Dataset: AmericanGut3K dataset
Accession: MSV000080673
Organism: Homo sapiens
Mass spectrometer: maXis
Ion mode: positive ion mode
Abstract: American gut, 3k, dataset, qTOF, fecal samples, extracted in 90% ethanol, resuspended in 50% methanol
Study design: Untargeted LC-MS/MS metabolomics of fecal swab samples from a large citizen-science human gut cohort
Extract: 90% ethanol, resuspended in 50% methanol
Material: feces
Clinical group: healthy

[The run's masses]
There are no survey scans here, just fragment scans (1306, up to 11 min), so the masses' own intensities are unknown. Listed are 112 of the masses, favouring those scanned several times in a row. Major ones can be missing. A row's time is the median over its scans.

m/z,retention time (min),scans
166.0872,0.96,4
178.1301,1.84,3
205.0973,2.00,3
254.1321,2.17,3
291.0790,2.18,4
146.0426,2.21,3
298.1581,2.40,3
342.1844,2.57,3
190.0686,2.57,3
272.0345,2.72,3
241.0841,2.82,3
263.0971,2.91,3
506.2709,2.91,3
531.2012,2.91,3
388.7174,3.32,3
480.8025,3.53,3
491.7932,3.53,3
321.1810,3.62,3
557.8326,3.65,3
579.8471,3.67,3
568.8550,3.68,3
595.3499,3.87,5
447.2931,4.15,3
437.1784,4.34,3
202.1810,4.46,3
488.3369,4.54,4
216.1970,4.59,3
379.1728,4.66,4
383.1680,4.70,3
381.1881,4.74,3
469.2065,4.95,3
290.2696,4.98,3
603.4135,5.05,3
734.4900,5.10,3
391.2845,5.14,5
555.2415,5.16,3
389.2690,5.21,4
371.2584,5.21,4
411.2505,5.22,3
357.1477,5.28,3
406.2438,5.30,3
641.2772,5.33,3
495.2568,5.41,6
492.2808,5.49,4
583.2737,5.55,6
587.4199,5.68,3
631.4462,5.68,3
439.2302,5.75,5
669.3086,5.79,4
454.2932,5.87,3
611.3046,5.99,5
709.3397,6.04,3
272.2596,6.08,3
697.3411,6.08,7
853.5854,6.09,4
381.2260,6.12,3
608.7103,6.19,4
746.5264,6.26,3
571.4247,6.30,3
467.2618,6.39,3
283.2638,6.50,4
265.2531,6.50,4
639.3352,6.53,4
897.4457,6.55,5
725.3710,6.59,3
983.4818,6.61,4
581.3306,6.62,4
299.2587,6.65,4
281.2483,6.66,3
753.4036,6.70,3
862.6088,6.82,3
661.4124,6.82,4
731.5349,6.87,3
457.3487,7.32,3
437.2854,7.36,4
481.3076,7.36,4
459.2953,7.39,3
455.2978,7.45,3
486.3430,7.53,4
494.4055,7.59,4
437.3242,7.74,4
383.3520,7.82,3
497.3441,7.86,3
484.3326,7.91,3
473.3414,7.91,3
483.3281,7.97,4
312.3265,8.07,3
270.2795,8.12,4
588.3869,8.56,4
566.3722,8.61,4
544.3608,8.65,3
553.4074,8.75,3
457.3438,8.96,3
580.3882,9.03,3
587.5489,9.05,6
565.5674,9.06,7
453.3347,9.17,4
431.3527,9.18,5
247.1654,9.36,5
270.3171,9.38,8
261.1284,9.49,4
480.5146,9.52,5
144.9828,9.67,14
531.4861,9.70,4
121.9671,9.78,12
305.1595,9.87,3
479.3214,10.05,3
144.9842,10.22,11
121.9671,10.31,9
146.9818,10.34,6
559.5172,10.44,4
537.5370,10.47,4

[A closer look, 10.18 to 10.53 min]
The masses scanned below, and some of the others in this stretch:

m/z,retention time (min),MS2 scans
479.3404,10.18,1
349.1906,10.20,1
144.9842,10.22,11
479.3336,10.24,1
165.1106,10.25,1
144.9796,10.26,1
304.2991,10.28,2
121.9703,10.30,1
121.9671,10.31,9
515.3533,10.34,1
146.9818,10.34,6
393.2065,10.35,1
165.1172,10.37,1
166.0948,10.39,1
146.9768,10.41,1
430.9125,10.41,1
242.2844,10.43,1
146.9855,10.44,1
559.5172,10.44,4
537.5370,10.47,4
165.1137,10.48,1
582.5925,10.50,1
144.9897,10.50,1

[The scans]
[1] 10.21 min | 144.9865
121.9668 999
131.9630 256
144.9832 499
Likely inorganic or metal-containing ion.

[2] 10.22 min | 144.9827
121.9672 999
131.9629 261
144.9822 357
Likely inorganic or metal-containing ion.

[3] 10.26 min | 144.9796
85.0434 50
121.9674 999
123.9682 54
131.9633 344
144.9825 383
Likely inorganic or metal-containing ion.

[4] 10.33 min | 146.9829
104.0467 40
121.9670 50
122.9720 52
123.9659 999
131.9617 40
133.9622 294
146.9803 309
Likely inorganic or metal-containing ion.

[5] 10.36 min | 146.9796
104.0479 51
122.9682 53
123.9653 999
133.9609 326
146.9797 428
Likely inorganic or metal-containing ion.

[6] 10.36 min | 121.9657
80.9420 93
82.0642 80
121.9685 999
Likely inorganic or metal-containing ion. A better scan would help confirm this.

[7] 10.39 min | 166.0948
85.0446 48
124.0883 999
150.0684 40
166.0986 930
Likely formula C8H11N3O ([M+H]+, ion C8H12N3O+).

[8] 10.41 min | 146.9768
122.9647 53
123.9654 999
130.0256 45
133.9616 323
Likely inorganic or metal-containing ion.

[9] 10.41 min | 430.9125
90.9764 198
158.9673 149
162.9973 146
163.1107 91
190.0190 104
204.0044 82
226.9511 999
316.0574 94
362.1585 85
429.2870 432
Likely salt cluster ion. A better scan would help confirm this.

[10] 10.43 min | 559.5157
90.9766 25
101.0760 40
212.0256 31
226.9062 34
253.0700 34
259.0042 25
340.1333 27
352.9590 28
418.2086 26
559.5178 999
Best ion formula, uncertain: C34H68N2NaO2+. This ion alone may not settle the call.

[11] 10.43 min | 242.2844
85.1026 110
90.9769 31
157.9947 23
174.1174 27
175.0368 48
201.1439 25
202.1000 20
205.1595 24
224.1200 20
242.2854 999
Ion formula C16H36N+; adduct and structure open.

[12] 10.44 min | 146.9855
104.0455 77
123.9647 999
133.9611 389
Likely inorganic or metal-containing ion.

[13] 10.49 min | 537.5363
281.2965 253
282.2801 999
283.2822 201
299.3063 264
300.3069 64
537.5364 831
Likely formula C34H68N2O2 ([M+H]+, ion C34H69N2O2+). A better scan would help confirm this.
Possible structures for C34H68N2O2 [M+H]+ (probability): N-[2-(hexadecanoylamino)ethyl]hexadecanamide, CCCCCCCCCCCCCCCC(=O)NCCNC(=O)CCCCCCCCCCCCCCC, p=0.45; something else, p=0.55
Annotated peaks: 282.2801 C18H36NO+; 299.3063 C18H39N2O+; 537.5364 precursor

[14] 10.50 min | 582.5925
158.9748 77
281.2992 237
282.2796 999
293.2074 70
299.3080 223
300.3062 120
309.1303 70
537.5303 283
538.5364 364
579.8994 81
Best ion formula, uncertain: C36H76N3O2+. A better scan would help confirm this.

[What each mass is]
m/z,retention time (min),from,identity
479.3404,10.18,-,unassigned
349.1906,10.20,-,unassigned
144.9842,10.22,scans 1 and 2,probably an inorganic or metal-containing ion
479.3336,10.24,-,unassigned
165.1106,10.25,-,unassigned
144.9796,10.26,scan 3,probably an inorganic or metal-containing ion
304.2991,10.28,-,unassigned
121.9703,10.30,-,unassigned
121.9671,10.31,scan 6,probably an inorganic or metal-containing ion
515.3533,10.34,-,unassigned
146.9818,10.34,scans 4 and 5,probably an inorganic or metal-containing ion
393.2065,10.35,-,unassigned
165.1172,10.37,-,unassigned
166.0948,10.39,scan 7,probably C8H11N3O [M+H]+
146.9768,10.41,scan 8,probably an inorganic or metal-containing ion
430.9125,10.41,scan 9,probably a salt cluster ion
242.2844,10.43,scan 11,probably C16H36N+
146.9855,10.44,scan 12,probably an inorganic or metal-containing ion
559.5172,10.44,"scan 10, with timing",probably [M+Na]+ of the molecule that gives 537.5370 (C34H68N2O2)
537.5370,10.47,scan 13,probably C34H68N2O2 [M+H]+
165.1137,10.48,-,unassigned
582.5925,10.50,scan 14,tentatively C36H76N3O2+
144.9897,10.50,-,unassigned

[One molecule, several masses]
- At 10.47 min, 2 masses probably come from one molecule, C34H68N2O2: 537.5370 [M+H]+ and 559.5172 [M+Na]+.